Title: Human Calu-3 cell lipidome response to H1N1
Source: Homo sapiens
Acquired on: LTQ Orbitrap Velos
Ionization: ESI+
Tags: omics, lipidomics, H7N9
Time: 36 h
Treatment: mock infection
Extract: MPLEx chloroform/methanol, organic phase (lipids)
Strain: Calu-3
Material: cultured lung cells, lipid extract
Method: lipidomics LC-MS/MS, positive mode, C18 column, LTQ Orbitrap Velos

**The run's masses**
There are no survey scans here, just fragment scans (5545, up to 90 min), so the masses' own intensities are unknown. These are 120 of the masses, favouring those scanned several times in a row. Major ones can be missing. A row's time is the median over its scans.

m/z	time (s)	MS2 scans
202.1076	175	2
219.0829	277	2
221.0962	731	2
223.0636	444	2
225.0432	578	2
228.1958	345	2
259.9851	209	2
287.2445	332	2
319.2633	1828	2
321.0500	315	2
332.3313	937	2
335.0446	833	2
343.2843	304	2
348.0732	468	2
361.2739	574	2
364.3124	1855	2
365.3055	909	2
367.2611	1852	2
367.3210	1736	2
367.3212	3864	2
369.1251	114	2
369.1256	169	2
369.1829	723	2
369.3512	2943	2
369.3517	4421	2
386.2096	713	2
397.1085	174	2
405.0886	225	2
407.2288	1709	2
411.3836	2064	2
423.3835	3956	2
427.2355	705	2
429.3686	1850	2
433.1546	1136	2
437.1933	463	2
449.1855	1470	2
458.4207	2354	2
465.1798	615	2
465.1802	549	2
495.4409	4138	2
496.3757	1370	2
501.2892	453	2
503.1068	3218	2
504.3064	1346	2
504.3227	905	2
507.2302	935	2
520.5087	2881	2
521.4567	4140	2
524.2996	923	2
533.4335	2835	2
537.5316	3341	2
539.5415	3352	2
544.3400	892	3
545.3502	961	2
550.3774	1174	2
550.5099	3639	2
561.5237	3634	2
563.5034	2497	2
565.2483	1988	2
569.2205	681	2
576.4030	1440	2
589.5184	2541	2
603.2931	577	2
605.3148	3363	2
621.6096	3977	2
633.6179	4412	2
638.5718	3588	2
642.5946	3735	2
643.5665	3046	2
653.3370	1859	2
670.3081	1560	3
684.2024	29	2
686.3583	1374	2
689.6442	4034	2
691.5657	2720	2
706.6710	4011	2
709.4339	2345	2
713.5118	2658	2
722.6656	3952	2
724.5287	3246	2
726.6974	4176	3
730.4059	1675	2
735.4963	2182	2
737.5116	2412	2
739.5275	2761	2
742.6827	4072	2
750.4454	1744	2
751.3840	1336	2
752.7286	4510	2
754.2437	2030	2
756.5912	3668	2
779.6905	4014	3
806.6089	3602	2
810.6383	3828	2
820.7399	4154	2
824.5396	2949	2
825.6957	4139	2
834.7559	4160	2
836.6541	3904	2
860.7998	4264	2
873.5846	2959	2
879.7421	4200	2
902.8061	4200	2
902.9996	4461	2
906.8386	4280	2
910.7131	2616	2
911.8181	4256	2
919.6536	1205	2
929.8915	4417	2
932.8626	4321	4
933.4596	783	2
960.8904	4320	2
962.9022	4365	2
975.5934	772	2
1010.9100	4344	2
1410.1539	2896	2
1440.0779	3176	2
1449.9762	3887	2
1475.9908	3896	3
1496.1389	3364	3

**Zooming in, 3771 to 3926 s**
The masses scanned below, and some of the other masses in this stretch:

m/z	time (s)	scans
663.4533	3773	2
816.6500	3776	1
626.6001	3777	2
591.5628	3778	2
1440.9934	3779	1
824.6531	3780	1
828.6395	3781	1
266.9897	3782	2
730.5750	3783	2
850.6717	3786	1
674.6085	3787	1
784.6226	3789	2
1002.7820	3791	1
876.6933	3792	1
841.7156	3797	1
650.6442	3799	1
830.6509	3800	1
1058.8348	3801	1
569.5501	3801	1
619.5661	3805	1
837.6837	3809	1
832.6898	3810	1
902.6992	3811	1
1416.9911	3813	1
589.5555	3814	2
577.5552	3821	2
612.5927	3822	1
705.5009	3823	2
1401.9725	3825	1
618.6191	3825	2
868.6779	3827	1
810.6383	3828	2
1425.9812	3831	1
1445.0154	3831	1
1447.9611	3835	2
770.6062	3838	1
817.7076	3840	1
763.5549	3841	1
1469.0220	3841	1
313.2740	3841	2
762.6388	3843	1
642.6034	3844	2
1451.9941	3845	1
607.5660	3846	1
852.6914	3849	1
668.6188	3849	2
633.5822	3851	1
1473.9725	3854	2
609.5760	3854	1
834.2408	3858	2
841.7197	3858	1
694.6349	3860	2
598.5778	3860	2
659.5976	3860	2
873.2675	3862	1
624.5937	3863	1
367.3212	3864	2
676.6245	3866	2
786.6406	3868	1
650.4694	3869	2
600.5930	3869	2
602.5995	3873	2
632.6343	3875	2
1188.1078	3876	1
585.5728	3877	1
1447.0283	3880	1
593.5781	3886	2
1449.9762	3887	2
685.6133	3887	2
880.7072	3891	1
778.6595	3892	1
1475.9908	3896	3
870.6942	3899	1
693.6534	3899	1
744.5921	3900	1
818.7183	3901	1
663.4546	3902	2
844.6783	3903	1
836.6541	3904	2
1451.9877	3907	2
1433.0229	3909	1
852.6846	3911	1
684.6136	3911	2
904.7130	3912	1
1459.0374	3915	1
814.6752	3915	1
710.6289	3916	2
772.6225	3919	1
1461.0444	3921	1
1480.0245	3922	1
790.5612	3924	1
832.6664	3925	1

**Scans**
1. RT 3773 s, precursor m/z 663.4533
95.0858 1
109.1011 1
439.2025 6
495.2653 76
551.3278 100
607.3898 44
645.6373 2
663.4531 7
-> [M+H]+ of C42H63O4P, probably Tris(2,4-di-tert-butylphenyl)phosphate, CC(C)(C)c1ccc(OP(=O)(Oc2ccc(C(C)(C)C)cc2C(C)(C)C)Oc2ccc(C(C)(C)C)cc2C(C)(C)C)c(C(C)(C)C)c1. (p = 0.80). Likely class: Organic phosphoric acids and derivatives.
Ranked candidates for C42H63O4P [M+H]+: 0.80 Tris(2,4-di-tert-butylphenyl)phosphate, CC(C)(C)c1ccc(OP(=O)(Oc2ccc(C(C)(C)C)cc2C(C)(C)C)Oc2ccc(C(C)(C)C)cc2C(C)(C)C)c(C(C)(C)C)c1; 0.04 tris(3,5-ditert-butylphenyl) phosphate, CC(C)(C)c1cc(OP(=O)(Oc2cc(C(C)(C)C)cc(C(C)(C)C)c2)Oc2cc(C(C)(C)C)cc(C(C)(C)C)c2)cc(C(C)(C)C)c1; 0.16 not listed
Peak formulas, by exact mass: 663.4531 C42H64O4P+ (precursor); 607.3898 C38H56O4P+ (C4H8 lost); 551.3278 C34H48O4P+; 495.2653 C30H40O4P+; 439.2025 C26H32O4P+

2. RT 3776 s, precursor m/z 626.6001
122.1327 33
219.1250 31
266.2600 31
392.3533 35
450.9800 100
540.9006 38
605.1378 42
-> Best ion formula, uncertain: C39H78NO4+. The selected precursor is its M+2 isotope peak.

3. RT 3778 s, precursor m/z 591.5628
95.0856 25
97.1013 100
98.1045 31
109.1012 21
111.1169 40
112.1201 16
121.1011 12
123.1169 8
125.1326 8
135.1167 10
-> Small ions: 135.1167 C10H15+, 125.1326 C9H17+, 123.1169 C9H15+, 121.1011 C9H13+, 111.1169 C8H15+, 109.1012 C8H13+, 97.1013 C7H13+, 95.0856 C7H11+.

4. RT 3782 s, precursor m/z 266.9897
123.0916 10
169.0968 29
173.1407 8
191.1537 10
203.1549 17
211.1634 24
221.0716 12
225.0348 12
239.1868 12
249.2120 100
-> Likely inorganic or metal-containing ion. A better scan would help confirm this. (p = 0.78)

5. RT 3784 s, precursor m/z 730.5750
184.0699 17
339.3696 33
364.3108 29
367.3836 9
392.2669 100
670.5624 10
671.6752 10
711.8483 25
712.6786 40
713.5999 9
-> Best ion formula, uncertain: C41H81NO7P+. (p = 0.81) Likely class: Glycerophospholipids.

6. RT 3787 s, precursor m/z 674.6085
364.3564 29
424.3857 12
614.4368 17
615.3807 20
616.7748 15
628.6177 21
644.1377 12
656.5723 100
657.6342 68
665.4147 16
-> Best ion formula, uncertain: C43H80NO4+. Another ion of the same compound would help confirm this.

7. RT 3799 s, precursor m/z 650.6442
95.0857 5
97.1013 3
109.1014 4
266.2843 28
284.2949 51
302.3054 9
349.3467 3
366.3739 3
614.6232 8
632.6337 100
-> C42H84NO3+; most likely C42H83NO3 as [M+H]+. No structure assigned. (p = 1.00). Likely class: Sphingolipids.
Peak formulas, by exact mass: 632.6337 C42H82NO2+ (H2O lost); 614.6232 C42H80NO+ (2 H2O lost); 302.3054 C18H40NO2+; 284.2949 C18H38NO+; 266.2843 C18H36N+; 109.1014 C8H13+; 95.0857 C7H11+

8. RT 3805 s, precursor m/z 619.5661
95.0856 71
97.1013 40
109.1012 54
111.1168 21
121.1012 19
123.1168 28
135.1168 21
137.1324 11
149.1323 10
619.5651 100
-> C40H75O4+; most likely C40H76O5 as [M+H-H2O]+. No structure assigned. (p = 0.92). Likely class: Glycerolipids.
Peak formulas, by exact mass: 619.5651 C40H75O4+ (precursor); 149.1323 C11H17+; 137.1324 C10H17+; 135.1168 C10H15+; 123.1168 C9H15+; 121.1012 C9H13+; 111.1168 C8H15+; 109.1012 C8H13+; 97.1013 C7H13+; 95.0856 C7H11+

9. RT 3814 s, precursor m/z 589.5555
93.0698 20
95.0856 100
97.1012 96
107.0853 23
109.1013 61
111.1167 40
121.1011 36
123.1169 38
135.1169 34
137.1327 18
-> Candidate ion formulas, none certain: C39H73O3+, score 0.87. Under C39H73O3+: assigned ions: 137.1327 C10H17+, 135.1169 C10H15+, 123.1169 C9H15+, 121.1011 C9H13+, 111.1167 C8H15+, 109.1013 C8H13+, 107.0853 C8H11+, 97.1012 C7H13+, 95.0856 C7H11+, 93.0698 C7H9+.

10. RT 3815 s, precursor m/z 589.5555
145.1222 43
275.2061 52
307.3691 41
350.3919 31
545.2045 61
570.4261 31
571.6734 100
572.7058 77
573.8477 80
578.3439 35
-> Small ions: 145.1222 C8H17O2+.

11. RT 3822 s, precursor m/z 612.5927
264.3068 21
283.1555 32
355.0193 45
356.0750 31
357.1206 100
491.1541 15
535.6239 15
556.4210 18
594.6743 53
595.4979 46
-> Best ion formula, uncertain: C38H78NO4+.

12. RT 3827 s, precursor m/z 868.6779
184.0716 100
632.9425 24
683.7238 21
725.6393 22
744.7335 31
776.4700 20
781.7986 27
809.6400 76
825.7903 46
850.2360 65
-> Best ion formula, uncertain: C50H95NO8P+.

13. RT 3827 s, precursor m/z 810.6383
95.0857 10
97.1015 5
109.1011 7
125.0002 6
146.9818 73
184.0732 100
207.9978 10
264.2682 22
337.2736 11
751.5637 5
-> Best ion formula, uncertain: C47H89NO7P+. Another ion of the same compound would help confirm this. (p = 0.67).
Peak formulas, by exact mass: 751.5637 C44H80O7P+ (C3H9N lost); 337.2736 C21H37O3+; 264.2682 C18H34N+; 184.0732 C5H15NO4P+; 125.0002 C2H6O4P+; 109.1011 C8H13+; 97.1015 C7H13+; 95.0857 C7H11+

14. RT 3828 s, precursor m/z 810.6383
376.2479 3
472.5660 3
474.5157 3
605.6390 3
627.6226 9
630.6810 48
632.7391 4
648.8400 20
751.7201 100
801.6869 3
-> Best ion formula, uncertain: C47H89NO7P+. A better scan would help confirm this. Some main peaks are unassigned, so the spectrum may be mixed.

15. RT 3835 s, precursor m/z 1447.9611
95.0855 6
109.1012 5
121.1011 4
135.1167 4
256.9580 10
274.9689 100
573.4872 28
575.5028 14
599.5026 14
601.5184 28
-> Best ion formula, uncertain: C79H142NaO17P2+. (p = 0.66).
Peak formulas, by exact mass: 274.9689 C3H10NaO9P2+; 256.9580 C3H8NaO8P2+; 109.1012 C8H13+; 95.0855 C7H11+

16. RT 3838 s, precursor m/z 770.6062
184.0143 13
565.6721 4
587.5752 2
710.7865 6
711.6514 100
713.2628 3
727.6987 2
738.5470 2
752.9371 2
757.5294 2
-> Best ion formula, uncertain: C44H85NO7P+. Some main peaks are unassigned, so the spectrum may be mixed.

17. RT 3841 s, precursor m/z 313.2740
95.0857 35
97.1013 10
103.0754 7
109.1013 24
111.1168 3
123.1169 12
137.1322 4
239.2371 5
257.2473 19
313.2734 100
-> Ion formula C19H37O3+; adduct and structure open. (p = 1.00). Likely class: Glycerolipids.
Peak formulas, by exact mass: 313.2734 C19H37O3+ (precursor); 257.2473 C16H33O2+ (C3H4O lost); 239.2371 C16H31O+ (C3H6O2 lost); 137.1322 C10H17+; 123.1169 C9H15+; 111.1168 C8H15+; 109.1013 C8H13+; 103.0754 C5H11O2+; 97.1013 C7H13+; 95.0857 C7H11+

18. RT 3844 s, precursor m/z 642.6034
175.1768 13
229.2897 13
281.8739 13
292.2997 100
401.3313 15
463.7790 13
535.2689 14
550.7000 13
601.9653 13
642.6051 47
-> Ion formula C39H80NO5+; adduct and structure open.

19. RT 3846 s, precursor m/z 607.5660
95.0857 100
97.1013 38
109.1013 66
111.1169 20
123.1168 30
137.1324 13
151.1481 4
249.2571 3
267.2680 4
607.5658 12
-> Ion formula C39H75O4+; adduct and structure open. (p = 1.00).
Peak formulas, by exact mass: 607.5658 C39H75O4+ (precursor); 137.1324 C10H17+; 123.1168 C9H15+; 111.1169 C8H15+; 109.1013 C8H13+; 97.1013 C7H13+; 95.0857 C7H11+

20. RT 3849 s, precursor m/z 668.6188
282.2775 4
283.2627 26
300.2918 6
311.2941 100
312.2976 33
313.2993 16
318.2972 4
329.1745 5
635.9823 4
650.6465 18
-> Best ion formula, uncertain: C41H82NO5+.
Peak formulas, by exact mass: 311.2941 C20H39O2+; 283.2627 C18H35O2+

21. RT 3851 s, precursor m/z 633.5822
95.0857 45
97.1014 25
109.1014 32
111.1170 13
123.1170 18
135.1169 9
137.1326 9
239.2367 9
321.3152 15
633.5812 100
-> Best ion formula, uncertain: C41H77O4+. (p = 0.81).
Peak formulas, by exact mass: 633.5812 C41H77O4+ (precursor); 321.3152 C22H41O+; 239.2367 C16H31O+; 137.1326 C10H17+; 135.1169 C10H15+; 123.1170 C9H15+; 111.1170 C8H15+; 109.1014 C8H13+; 97.1014 C7H13+; 95.0857 C7H11+

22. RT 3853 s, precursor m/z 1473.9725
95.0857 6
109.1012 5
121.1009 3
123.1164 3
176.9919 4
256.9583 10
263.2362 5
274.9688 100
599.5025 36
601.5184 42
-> Likely the lipid CL 72:7 (C81H144O17P2, [M+Na]+). (p = 0.73).
Peak formulas, by exact mass: 274.9688 C3H10NaO9P2+; 263.2362 C18H31O+; 256.9583 C3H8NaO8P2+; 109.1012 C8H13+; 95.0857 C7H11+

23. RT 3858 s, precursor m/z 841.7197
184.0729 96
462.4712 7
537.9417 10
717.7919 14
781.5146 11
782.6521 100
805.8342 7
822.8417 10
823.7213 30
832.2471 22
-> sphingomyelin; SM 44:2;O2; C49H97N2O6P; [M+H]+. Sum composition; the individual chains are not resolved.
Peak formulas, by exact mass: 184.0729 C5H15NO4P+

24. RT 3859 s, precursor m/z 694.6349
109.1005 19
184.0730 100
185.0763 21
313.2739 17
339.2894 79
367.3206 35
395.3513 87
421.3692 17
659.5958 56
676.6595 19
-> DG 40:2, C43H80O5, [M+NH4]+; diacylglycerol by its class-specific fragments. Sum composition; the individual chains are not resolved.
Peak formulas, by exact mass: 659.5958 C43H79O4+ (H2O + NH3 lost); 421.3692 C27H49O3+; 395.3513 C25H47O3+; 367.3206 C23H43O3+; 339.2894 C21H39O3+; 313.2739 C19H37O3+; 109.1005 C8H13+

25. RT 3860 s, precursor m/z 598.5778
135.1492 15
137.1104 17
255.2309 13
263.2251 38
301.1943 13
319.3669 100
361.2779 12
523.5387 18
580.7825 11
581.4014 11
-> Best ion formula, uncertain: C37H76NO4+.

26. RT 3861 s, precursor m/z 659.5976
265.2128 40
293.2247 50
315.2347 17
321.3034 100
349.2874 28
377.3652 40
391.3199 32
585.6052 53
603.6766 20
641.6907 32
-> Best ion formula, uncertain: C43H79O4+.

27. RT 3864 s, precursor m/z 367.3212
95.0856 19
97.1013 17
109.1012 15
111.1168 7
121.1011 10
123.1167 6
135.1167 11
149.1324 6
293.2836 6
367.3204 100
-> [M+H-H2O]+ of MG 20:1, C23H44O4. (p = 0.96).
Peak formulas, by exact mass: 367.3204 C23H43O3+ (precursor); 293.2836 C20H37O+ (C3H6O2 lost); 149.1324 C11H17+; 135.1167 C10H15+; 123.1167 C9H15+; 121.1011 C9H13+; 111.1168 C8H15+; 109.1012 C8H13+; 97.1013 C7H13+; 95.0856 C7H11+

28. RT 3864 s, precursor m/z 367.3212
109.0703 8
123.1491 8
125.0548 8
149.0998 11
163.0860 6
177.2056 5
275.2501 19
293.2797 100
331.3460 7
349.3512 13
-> Ion formula C23H43O3+; adduct and structure open. A better scan would help confirm this.

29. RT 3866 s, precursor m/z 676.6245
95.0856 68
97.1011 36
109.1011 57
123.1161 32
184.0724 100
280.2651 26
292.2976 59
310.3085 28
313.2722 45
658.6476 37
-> Small ions: 123.1161 C9H15+, 109.1011 C8H13+, 97.1011 C7H13+, 95.0856 C7H11+.

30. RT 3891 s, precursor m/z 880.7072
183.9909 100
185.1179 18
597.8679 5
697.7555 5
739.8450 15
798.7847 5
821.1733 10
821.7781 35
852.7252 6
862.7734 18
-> Best ion formula, uncertain: C52H97NO7P+. The selected precursor is its M+2 isotope peak.

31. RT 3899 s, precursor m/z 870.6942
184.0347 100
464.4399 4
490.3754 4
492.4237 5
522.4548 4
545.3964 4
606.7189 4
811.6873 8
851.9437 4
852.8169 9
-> Best ion formula, uncertain: C50H97NO8P+. A better scan would help confirm this.

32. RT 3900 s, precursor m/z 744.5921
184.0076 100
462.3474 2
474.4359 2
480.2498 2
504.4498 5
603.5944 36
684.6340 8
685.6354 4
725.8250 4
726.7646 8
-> Candidate ion formulas, none certain: C42H83NO7P+, score 0.19.

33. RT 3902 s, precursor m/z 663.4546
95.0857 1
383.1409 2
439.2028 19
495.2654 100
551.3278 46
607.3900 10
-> C42H63O4P, seen as [M+H]+. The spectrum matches Tris(2,4-di-tert-butylphenyl)phosphate, CC(C)(C)c1ccc(OP(=O)(Oc2ccc(C(C)(C)C)cc2C(C)(C)C)Oc2ccc(C(C)(C)C)cc2C(C)(C)C)c(C(C)(C)C)c1 (MSI level 2).
Peak formulas, by exact mass: 607.3900 C38H56O4P+ (C4H8 lost); 551.3278 C34H48O4P+; 495.2654 C30H40O4P+; 439.2028 C26H32O4P+; 383.1409 C22H24O4P+

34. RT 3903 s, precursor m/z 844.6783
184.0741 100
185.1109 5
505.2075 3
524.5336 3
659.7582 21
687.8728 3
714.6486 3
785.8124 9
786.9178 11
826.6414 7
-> PC 40:1, C48H94NO8P, [M+H]+; phosphatidylcholine by its class-specific fragments. Only the total of carbons and double bonds is known.
Peak formulas, by exact mass: 184.0741 C5H15NO4P+

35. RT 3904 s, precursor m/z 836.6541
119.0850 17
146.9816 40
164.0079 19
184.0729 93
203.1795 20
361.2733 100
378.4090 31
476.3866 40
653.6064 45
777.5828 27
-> Ion formula C49H91NO7P+; adduct and structure open. (p = 0.98). Likely class: Glycerophospholipids.
Peak formulas, by exact mass: 476.3866 C26H55NO4P+; 378.4090 C26H52N+; 361.2733 C23H37O3+; 203.1795 C15H23+; 184.0729 C5H15NO4P+; 119.0850 C9H11+

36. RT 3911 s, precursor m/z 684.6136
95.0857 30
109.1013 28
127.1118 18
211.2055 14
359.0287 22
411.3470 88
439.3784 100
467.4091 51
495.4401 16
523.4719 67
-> [M+NH4]+ of TG 38:0, C41H78O6 (rule-based lipid annotation). Only the total of carbons and double bonds is known.
Peak formulas, by exact mass: 523.4719 C33H63O4+; 495.4401 C31H59O4+; 467.4091 C29H55O4+; 439.3784 C27H51O4+; 411.3470 C25H47O4+; 211.2055 C14H27O+; 127.1118 C8H15O+; 109.1013 C8H13+; 95.0857 C7H11+

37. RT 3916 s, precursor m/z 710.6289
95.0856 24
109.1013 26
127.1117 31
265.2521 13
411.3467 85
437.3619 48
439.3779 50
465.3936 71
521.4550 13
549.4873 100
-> [M+NH4]+ of TG 40:1, C43H80O6 (rule-based lipid annotation).
Peak formulas, by exact mass: 549.4873 C35H65O4+; 521.4550 C33H61O4+; 465.3936 C29H53O4+; 439.3779 C27H51O4+; 437.3619 C27H49O4+; 411.3467 C25H47O4+; 265.2521 C18H33O+; 127.1117 C8H15O+; 109.1013 C8H13+; 95.0856 C7H11+

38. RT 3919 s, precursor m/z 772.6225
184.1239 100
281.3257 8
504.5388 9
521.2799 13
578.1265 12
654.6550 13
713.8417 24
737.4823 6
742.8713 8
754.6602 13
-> Best ion formula, uncertain: C44H87NO7P+. (p = 0.55). Likely class: Glycerophospholipids.
Peak formulas, by exact mass: 184.1239 C14H16+•

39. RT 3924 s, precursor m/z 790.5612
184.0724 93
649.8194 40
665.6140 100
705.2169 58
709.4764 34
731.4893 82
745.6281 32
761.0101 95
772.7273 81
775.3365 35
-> Best ion formula, uncertain: C42H81NO10P+. A better scan would help confirm this.

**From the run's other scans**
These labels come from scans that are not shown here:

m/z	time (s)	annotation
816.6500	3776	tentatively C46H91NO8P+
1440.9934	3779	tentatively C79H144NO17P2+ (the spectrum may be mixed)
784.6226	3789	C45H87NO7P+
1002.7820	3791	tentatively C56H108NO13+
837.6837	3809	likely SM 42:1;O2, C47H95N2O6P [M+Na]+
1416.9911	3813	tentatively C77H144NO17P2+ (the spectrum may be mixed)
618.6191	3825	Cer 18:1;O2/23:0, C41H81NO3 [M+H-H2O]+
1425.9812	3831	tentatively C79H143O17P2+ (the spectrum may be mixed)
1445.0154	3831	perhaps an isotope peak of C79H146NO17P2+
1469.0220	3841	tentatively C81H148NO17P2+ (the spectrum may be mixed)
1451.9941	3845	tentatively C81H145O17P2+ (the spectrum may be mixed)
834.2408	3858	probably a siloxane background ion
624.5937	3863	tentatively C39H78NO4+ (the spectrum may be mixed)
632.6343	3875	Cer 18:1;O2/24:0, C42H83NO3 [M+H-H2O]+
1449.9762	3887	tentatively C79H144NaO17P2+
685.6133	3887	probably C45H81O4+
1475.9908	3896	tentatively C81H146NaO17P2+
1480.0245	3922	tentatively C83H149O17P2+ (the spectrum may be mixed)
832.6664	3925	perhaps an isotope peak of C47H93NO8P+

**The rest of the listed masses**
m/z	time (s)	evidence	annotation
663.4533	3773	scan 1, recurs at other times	likely Tris(2,4-di-tert-butylphenyl)phosphate, C42H63O4P [M+H]+, usually a lab contaminant (perhaps background, or a peak's tail)
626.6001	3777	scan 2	perhaps an isotope peak of C39H78NO4+
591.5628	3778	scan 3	unlabelled
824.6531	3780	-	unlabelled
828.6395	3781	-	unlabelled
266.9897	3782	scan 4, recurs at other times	probably an inorganic or metal-containing ion (perhaps background, or a peak's tail)
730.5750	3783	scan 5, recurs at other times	tentatively C41H81NO7P+ (perhaps background, or a peak's tail)
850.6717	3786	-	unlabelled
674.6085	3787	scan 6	tentatively C43H80NO4+
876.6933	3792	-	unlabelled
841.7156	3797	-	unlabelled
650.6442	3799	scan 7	probably C42H83NO3 [M+H]+
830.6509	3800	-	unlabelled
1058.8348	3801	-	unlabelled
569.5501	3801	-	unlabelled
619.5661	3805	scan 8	probably C40H76O5 [M+H-H2O]+
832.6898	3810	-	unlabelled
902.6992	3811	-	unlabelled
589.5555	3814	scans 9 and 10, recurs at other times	unlabelled (perhaps background, or a peak's tail)
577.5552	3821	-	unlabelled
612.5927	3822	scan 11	tentatively C38H78NO4+
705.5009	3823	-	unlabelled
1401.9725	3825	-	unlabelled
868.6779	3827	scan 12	tentatively C50H95NO8P+
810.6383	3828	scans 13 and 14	tentatively C47H89NO7P+
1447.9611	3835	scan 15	tentatively C79H142NaO17P2+
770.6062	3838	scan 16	tentatively C44H85NO7P+ (the spectrum may be mixed)
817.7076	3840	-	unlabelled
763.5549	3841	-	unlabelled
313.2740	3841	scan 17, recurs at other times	C19H37O3+ (perhaps background, or a peak's tail)
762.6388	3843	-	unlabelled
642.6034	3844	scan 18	probably C39H80NO5+
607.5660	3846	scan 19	C39H75O4+
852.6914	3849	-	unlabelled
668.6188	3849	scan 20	tentatively C41H82NO5+
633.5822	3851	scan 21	tentatively C41H77O4+
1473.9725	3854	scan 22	likely CL 72:7, C81H144O17P2 [M+Na]+
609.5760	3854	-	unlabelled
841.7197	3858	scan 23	SM 44:2;O2, C49H97N2O6P [M+H]+
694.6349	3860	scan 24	DG 40:2, C43H80O5 [M+NH4]+
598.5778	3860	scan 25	tentatively C37H76NO4+
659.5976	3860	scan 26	tentatively C43H79O4+
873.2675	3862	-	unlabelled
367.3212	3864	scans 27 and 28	MG 20:1, C23H44O4 [M+H-H2O]+
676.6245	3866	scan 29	unlabelled
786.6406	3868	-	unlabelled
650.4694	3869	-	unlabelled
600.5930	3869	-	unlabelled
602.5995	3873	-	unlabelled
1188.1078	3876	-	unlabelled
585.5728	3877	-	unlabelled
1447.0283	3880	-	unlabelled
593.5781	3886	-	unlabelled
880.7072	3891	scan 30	perhaps an isotope peak of C52H97NO7P+
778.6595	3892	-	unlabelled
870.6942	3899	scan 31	tentatively C50H97NO8P+
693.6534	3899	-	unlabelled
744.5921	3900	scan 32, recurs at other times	unlabelled (perhaps background, or a peak's tail)
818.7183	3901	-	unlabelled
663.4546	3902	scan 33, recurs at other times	putatively Tris(2,4-di-tert-butylphenyl)phosphate, C42H63O4P [M+H]+, usually a lab contaminant (perhaps background, or a peak's tail)
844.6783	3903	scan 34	PC 40:1, C48H94NO8P [M+H]+
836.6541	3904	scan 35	C49H91NO7P+
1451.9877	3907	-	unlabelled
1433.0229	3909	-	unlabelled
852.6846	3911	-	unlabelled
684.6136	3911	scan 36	TG 38:0, C41H78O6 [M+NH4]+
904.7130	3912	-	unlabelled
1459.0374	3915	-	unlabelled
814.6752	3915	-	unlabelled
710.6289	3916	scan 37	TG 40:1, C43H80O6 [M+NH4]+
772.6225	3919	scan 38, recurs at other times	tentatively C44H87NO7P+ (perhaps background, or a peak's tail)
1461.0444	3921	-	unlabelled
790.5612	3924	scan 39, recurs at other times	tentatively C42H81NO10P+ (perhaps background, or a peak's tail)